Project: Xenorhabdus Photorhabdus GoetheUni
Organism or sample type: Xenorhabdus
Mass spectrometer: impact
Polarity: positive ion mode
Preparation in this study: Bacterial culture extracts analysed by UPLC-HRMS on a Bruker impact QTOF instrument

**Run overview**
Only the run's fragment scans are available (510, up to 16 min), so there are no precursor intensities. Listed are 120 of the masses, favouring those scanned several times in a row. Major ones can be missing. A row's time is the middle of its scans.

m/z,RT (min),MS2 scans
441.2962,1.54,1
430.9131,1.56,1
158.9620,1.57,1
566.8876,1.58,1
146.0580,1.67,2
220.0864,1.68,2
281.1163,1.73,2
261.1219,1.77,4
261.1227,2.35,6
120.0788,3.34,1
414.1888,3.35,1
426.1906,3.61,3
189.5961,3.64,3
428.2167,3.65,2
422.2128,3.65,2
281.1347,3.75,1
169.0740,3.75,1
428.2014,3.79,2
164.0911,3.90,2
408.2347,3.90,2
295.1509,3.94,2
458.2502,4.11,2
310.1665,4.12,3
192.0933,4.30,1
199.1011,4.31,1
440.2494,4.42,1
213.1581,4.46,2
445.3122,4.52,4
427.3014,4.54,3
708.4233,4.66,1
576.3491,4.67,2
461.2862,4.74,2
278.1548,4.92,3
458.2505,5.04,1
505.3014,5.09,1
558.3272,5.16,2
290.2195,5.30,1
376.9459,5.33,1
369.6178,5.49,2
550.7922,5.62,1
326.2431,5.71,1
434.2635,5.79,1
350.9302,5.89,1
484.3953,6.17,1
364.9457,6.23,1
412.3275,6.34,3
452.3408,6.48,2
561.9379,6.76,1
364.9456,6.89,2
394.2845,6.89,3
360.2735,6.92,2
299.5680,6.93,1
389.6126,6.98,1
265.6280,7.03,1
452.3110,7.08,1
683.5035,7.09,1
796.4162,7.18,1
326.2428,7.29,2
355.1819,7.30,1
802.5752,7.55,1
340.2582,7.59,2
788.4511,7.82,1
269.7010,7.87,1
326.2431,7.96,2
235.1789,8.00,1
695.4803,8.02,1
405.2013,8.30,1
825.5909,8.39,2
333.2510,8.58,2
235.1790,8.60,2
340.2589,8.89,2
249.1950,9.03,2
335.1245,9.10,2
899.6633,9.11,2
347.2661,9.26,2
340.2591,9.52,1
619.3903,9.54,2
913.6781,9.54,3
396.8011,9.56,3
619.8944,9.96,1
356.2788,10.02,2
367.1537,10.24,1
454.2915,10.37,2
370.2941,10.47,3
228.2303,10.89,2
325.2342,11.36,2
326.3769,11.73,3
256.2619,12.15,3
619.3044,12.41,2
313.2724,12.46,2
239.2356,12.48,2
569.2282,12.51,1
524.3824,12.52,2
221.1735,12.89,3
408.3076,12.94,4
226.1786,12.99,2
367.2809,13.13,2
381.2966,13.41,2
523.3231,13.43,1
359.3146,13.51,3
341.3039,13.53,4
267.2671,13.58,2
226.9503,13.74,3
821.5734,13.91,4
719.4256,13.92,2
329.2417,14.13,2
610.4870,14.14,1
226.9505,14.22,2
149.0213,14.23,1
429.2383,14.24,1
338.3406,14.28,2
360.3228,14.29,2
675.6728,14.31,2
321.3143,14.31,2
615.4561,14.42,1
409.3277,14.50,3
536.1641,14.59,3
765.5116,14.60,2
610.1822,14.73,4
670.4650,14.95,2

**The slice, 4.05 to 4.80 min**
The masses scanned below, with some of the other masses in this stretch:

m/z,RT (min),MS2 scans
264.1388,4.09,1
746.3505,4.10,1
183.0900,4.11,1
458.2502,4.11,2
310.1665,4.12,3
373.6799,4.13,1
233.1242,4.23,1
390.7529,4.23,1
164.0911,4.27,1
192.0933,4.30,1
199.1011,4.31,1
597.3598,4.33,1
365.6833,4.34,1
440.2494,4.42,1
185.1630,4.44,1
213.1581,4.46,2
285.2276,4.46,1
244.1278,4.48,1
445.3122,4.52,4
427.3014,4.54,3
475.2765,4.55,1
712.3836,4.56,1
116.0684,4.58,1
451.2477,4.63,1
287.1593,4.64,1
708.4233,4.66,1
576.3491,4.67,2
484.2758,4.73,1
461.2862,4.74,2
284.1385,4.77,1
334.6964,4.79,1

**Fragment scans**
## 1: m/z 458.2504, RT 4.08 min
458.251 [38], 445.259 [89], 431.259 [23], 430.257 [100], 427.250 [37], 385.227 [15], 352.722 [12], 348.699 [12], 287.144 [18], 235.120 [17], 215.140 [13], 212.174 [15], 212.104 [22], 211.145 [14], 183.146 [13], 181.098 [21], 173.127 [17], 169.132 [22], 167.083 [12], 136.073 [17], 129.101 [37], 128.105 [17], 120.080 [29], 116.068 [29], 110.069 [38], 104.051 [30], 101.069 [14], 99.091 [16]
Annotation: Losses from the precursor: CO to 430.257. By mass alone: 116.068 C5H10NO2+, 101.069 C4H9N2O+, 99.091 C5H11N2+. No formula scored well. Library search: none.

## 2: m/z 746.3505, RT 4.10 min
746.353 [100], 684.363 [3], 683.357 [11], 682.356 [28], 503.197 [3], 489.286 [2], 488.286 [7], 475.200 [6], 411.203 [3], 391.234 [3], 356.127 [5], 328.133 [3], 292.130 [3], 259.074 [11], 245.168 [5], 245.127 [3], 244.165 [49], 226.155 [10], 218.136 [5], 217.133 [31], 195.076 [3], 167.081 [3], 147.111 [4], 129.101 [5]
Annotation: Ion C35H52N7O9S+, likely [M+H]+ of C35H51N7O9S; structure open. (p = 0.96). Likely class: Polypeptides.
Fragment ions: 746.353 precursor; 167.081 C8H11N2O2+; 147.111 C6H15N2O2+
Chance of each structure for C35H51N7O9S [M+H]+: CS(=O)CCC(NC(=O)C1CCC(=O)N1)C(=O)N1CCCC1C(=O)NC(Cc1ccccc1)C(=O)N1CCCC1C(=O)NC(CCCCN)C(=O)O (in silico): 0.20; not listed: 0.80

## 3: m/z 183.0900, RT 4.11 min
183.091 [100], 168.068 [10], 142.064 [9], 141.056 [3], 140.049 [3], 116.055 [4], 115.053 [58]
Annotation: Best structure, with high confidence: Harman, Cc1nccc2c1[nH]c1ccccc12 (C12H10N2, [M+H]+). (p = 0.93). Likely class: Harmala alkaloids.
Fragment ions: 183.091 precursor; 142.064 C10H8N+ (loss of C2H3N); 140.049 C10H6N+ (loss of C2H5N); 115.053 C9H7+ (loss of C3H4N2)
Chance of each structure for C12H10N2 [M+H]+: Harman, Cc1nccc2c1[nH]c1ccccc12: 0.93; not listed: 0.07

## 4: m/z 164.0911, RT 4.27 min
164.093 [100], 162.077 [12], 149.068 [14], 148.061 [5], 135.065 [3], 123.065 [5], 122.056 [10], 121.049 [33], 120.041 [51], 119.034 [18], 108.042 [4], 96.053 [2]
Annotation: Tentative: 6-dimethylaminopurine (C7H9N5, [M+H]+), n1cnc(N(C)C)c2[nH]cnc12, or a close isomer. Belongs to Organoheterocyclic compounds / Imidazopyrimidines.
Fragment ions: 164.093 precursor; 148.061 C6H6N5+ (loss of CH4); 135.065 C6H7N4+ (loss of CH3N); 123.065 C5H7N4+ (loss of C2H3N); 121.049 C5H5N4+ (loss of C2H5N); 119.034 C5H3N4+ (loss of C2H7N); 96.053 C4H6N3+ (loss of C3H4N2)

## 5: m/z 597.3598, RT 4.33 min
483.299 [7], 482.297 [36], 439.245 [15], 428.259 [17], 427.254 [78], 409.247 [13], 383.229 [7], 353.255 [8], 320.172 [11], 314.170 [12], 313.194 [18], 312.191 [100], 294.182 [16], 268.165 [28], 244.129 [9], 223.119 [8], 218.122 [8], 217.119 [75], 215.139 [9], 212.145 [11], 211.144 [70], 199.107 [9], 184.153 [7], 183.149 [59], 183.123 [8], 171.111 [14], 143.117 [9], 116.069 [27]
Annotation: Ion C28H49N6O8+, likely [M+H]+ of C28H48N6O8; structure open. (p = 0.96). Likely class: Polypeptides.
Fragment ions: 482.297 C23H40N5O6+; 383.229 C18H31N4O5+; 211.144 C11H19N2O2+; 199.107 C9H15N2O3+; 183.149 C10H19N2O+; 183.123 C8H15N4O+; 171.111 C8H15N2O2+; 143.117 C7H15N2O+; 116.069 C5H10NO2+

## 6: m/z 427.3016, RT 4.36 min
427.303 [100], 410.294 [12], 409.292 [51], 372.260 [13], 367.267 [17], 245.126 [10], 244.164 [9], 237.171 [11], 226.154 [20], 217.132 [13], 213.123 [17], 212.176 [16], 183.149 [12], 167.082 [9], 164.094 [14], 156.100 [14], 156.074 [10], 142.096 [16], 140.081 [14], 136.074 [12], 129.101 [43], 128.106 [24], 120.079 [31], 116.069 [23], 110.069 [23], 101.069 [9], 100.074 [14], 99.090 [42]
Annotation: Likely leupeptin, CC(=O)NC(CC(C)C)C(=O)NC(CC(C)C)C(=O)NC(C=O)CCCNC(=N)N or a close isomer (C20H38N6O4, [M+H]+). (p = 0.74). Likely class: Carboxylic acids and derivatives. This scan alone may not settle the call.
Fragment ions: 427.303 precursor; 409.292 C20H37N6O3+ (loss of H2O); 367.267 C19H35N4O3+ (loss of CH4N2O); 244.164 C11H22N3O3+; 237.171 C12H21N4O+; 226.154 C11H20N3O2+; 217.132 C13H17N2O+; 183.149 C10H19N2O+; 167.082 C13H11+; 156.100 C8H14NO2+; 156.074 C6H10N3O2+; 142.096 C6H12N3O+; 140.081 C6H10N3O+; 136.074 C8H10NO+; 128.106 C7H14NO+; 120.079 C8H10N+; 116.069 C5H10NO2+; 110.069 C5H8N3+; 101.069 C4H9N2O+; 100.074 C5H10NO+; 99.090 C5H11N2+
Chance of each structure for C20H38N6O4 [M+H]+: leupeptin, CC(=O)NC(CC(C)C)C(=O)NC(CC(C)C)C(=O)NC(C=O)CCCNC(=N)N: 0.21; Acetyl-leucyl-isoleucyl-argininal, CCC(C)C(NC(=O)C(CC(C)C)NC(C)=O)C(=O)NC(C=O)CCCNC(=N)N: 0.03; not listed: 0.76

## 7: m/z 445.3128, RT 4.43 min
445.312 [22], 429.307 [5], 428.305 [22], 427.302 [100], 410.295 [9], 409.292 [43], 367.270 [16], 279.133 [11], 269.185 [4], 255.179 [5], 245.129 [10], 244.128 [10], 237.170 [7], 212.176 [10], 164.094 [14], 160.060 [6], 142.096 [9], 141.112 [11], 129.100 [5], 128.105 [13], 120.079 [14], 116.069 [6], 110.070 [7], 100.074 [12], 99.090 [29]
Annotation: Best ion formula, uncertain: C20H41N6O5+. Another ion of the same compound would help confirm this. (p = 0.81).
Fragment ions: 445.312 precursor; 427.302 C20H39N6O4+ (loss of H2O); 409.292 C20H37N6O3+ (loss of 2 H2O); 367.270 C19H35N4O3+ (loss of CH6N2O2); 255.179 C12H23N4O2+; 237.170 C12H21N4O+; 142.096 C6H12N3O+; 141.112 C6H13N4+; 128.105 C7H14NO+; 120.079 C8H10N+; 116.069 C5H10NO2+; 110.070 C5H8N3+; 100.074 C5H10NO+; 99.090 C5H11N2+

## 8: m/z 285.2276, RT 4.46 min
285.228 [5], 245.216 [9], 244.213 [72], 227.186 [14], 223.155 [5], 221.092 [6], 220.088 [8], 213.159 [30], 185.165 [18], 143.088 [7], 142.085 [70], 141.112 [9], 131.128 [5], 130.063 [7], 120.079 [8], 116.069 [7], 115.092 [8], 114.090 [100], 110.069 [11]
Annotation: By mass alone: 131.128 C5H15N4+, 116.069 C5H10NO2+. Formula candidates: C14H29N4O2+ 0.21. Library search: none.

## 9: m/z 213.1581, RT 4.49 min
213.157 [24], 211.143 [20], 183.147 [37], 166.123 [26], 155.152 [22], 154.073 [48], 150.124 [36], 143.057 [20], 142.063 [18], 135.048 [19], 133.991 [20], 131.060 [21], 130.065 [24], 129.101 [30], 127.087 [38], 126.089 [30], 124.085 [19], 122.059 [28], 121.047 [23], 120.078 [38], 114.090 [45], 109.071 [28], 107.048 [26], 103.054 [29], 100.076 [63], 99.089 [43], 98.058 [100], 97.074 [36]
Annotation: Best ion formula, uncertain: C11H21N2O2+. This scan alone may not settle the call. (p = 0.79).
Fragment ions: 213.157 precursor; 183.147 C10H19N2O+ (loss of CH2O); 166.123 C10H16NO+ (loss of CH5NO); 155.152 C9H19N2+ (loss of C2H2O2); 150.124 C10H16N+ (loss of CH5NO2); 127.087 C6H11N2O+ (loss of C5H10O); 126.089 C7H12NO+ (loss of C4H9NO); 114.090 C6H12NO+ (loss of C5H9NO); 107.048 C7H7O+; 103.054 C8H7+; 100.076 C5H10NO+; 99.089 C5H11N2+; 98.058 C5H8NO+; 97.074 C5H9N2+

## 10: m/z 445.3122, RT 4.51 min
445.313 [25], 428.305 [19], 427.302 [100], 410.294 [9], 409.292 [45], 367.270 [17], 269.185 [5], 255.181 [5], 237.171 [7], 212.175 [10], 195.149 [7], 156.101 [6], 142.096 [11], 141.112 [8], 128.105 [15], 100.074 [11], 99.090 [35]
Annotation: Ion formula C20H41N6O5+; adduct and structure open. Another ion of the same compound would help confirm this. (p = 0.94).
Fragment ions: 445.313 precursor; 427.302 C20H39N6O4+ (loss of H2O); 409.292 C20H37N6O3+ (loss of 2 H2O); 367.270 C19H35N4O3+ (loss of CH6N2O2); 237.171 C12H21N4O+; 195.149 C11H19N2O+; 156.101 C8H14NO2+; 142.096 C6H12N3O+; 141.112 C6H13N4+; 128.105 C7H14NO+; 100.074 C5H10NO+; 99.090 C5H11N2+

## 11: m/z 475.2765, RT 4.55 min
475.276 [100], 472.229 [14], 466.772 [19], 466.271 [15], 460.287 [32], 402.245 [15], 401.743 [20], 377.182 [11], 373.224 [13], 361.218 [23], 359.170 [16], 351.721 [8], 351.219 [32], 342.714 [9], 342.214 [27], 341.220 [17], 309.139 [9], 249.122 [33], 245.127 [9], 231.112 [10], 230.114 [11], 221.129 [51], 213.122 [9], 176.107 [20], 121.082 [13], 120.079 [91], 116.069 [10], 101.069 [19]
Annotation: By mass alone: 116.069 C5H10NO2+, 101.069 C4H9N2O+. No formula scored well. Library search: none.

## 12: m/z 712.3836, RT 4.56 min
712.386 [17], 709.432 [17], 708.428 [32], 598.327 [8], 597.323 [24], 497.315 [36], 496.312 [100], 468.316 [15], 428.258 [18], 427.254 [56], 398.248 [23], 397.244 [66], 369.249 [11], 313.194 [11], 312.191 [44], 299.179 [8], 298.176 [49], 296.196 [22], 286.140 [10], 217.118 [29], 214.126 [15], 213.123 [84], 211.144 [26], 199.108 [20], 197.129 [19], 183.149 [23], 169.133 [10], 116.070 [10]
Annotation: Ion C32H54N7O11+, likely [M+H]+ of C32H53N7O11; structure open. (p = 0.81).
Fragment ions: 712.386 precursor; 213.123 C10H17N2O3+; 183.149 C10H19N2O+; 169.133 C9H17N2O+; 116.070 C5H10NO2+

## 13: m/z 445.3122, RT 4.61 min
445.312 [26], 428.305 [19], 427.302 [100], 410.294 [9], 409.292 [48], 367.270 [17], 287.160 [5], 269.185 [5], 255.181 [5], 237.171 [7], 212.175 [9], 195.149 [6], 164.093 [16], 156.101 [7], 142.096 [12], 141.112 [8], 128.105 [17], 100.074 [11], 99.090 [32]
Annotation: Best ion formula, uncertain: C20H41N6O5+. Another ion of the same compound would help confirm this. (p = 0.72).
Fragment ions: 445.312 precursor; 427.302 C20H39N6O4+ (loss of H2O); 409.292 C20H37N6O3+ (loss of 2 H2O); 367.270 C19H35N4O3+ (loss of CH6N2O2); 287.160 C13H23N2O5+; 237.171 C12H21N4O+; 195.149 C11H19N2O+; 156.101 C8H14NO2+; 142.096 C6H12N3O+; 141.112 C6H13N4+; 128.105 C7H14NO+; 100.074 C5H10NO+; 99.090 C5H11N2+

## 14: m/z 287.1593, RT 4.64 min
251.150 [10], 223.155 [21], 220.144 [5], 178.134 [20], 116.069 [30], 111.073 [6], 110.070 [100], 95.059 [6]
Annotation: By mass alone: 116.069 C5H10NO2+. No formula scored well. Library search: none.

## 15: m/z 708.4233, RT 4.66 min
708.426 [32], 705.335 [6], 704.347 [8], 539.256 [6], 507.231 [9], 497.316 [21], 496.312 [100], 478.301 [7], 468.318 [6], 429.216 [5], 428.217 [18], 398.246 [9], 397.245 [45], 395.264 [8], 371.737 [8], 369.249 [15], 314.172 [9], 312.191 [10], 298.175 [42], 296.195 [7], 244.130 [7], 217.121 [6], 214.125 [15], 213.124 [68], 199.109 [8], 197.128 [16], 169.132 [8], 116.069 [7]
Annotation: Likely CC(C)C(NC(=O)C(NC(=O)C1CCCN1C(=O)C(N)C(C)O)C(C)C)C(=O)NC(C(=O)N1CCCC1C(=O)N1CCCC1C(=O)O)C(C)C or a close isomer (C34H57N7O9, [M+H]+). (p = 0.72). Likely class: Polypeptides.
Fragment ions: 708.426 precursor; 507.231 C25H35N2O9+; 217.121 C14H17O2+; 197.128 C10H17N2O2+; 169.132 C9H17N2O+; 116.069 C5H10NO2+

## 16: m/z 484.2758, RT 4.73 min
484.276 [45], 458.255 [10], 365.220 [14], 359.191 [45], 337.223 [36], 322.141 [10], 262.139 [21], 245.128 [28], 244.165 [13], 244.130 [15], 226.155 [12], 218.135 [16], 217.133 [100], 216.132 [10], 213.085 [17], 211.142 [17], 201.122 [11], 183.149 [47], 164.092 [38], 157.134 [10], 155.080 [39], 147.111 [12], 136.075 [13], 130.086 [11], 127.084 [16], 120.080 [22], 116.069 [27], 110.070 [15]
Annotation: By mass alone: 120.080 C8H10N+, 116.069 C5H10NO2+. No formula scored well. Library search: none.

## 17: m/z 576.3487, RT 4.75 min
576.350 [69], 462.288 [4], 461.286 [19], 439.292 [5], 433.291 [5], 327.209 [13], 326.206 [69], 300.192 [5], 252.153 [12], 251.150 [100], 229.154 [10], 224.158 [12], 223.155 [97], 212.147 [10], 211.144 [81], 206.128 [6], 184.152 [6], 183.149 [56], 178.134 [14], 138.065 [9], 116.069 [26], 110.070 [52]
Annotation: Ion C28H46N7O6+, likely [M+H]+ of C28H45N7O6; structure open. (p = 1.00). Likely class: Polypeptides.
Fragment ions: 576.350 precursor; 229.154 C11H21N2O3+; 206.128 C11H16N3O+; 183.149 C10H19N2O+; 138.065 C6H8N3O+; 116.069 C5H10NO2+; 110.070 C5H8N3+
Chance of each structure for C28H45N7O6 [M+H]+: CC(C)CC(NC(=O)C1CCCN1C(=O)C(CC(C)C)NC(=O)C(N)Cc1cnc[nH]1)C(=O)N1CCCC1C(=O)O: 0.13; CCC(C)C(NC(=O)C1CCCN1C(=O)C(NC(=O)C(N)Cc1cnc[nH]1)C(C)CC)C(=O)N1CCCC1C(=O)O (in silico): 0.04; CCC(C)C(NC(=O)C(N)Cc1cnc[nH]1)C(=O)N1CCCC1C(=O)NC(CC(C)C)C(=O)N1CCCC1C(=O)O (in silico): 0.03; not listed: 0.80

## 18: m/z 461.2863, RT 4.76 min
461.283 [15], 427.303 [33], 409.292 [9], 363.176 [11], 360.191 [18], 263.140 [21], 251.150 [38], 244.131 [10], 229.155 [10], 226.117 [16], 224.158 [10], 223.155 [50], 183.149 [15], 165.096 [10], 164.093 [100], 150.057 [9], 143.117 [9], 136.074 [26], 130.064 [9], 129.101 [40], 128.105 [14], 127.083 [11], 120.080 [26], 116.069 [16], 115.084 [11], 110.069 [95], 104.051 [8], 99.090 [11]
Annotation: By mass alone: 116.069 C5H10NO2+, 115.084 C5H11N2O+, 99.090 C5H11N2+. No formula scored well. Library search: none.

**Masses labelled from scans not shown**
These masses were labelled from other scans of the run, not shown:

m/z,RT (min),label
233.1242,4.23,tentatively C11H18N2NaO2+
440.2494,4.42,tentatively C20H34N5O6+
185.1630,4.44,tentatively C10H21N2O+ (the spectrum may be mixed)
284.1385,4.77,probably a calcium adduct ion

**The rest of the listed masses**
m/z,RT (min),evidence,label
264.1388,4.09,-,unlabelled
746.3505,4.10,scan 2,probably C35H51N7O9S [M+H]+
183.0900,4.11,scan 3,"Harman, C12H10N2 [M+H]+"
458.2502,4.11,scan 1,unlabelled
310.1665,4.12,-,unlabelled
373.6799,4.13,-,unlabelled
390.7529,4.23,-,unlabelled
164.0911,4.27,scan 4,"tentatively 6-dimethylaminopurine or an isomer, C7H9N5 [M+H]+"
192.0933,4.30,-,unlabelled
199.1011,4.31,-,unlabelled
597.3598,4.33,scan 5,probably C28H48N6O8 [M+H]+
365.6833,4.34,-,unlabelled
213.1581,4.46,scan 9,tentatively C11H21N2O2+
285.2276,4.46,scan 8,unlabelled
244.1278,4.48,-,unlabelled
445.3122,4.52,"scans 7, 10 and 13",tentatively C20H41N6O5+
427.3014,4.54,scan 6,"likely leupeptin or an isomer, C20H38N6O4 [M+H]+"
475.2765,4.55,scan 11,unlabelled
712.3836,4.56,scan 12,probably C32H53N7O11 [M+H]+
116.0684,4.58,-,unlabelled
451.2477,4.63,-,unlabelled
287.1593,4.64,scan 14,unlabelled
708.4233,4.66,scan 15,"likely CC(C)C(NC(=O)C(NC(=O)C1CCCN1C(=O)C(N)C(C)O)C(C)C)C(=O)NC(C(=O)N1CCCC1C(=O)N1CCCC1C(=O)O)C(C)C or an isomer, C34H57N7O9 [M+H]+"
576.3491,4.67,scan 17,probably C28H45N7O6 [M+H]+
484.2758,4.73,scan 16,unlabelled
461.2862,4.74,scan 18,unlabelled
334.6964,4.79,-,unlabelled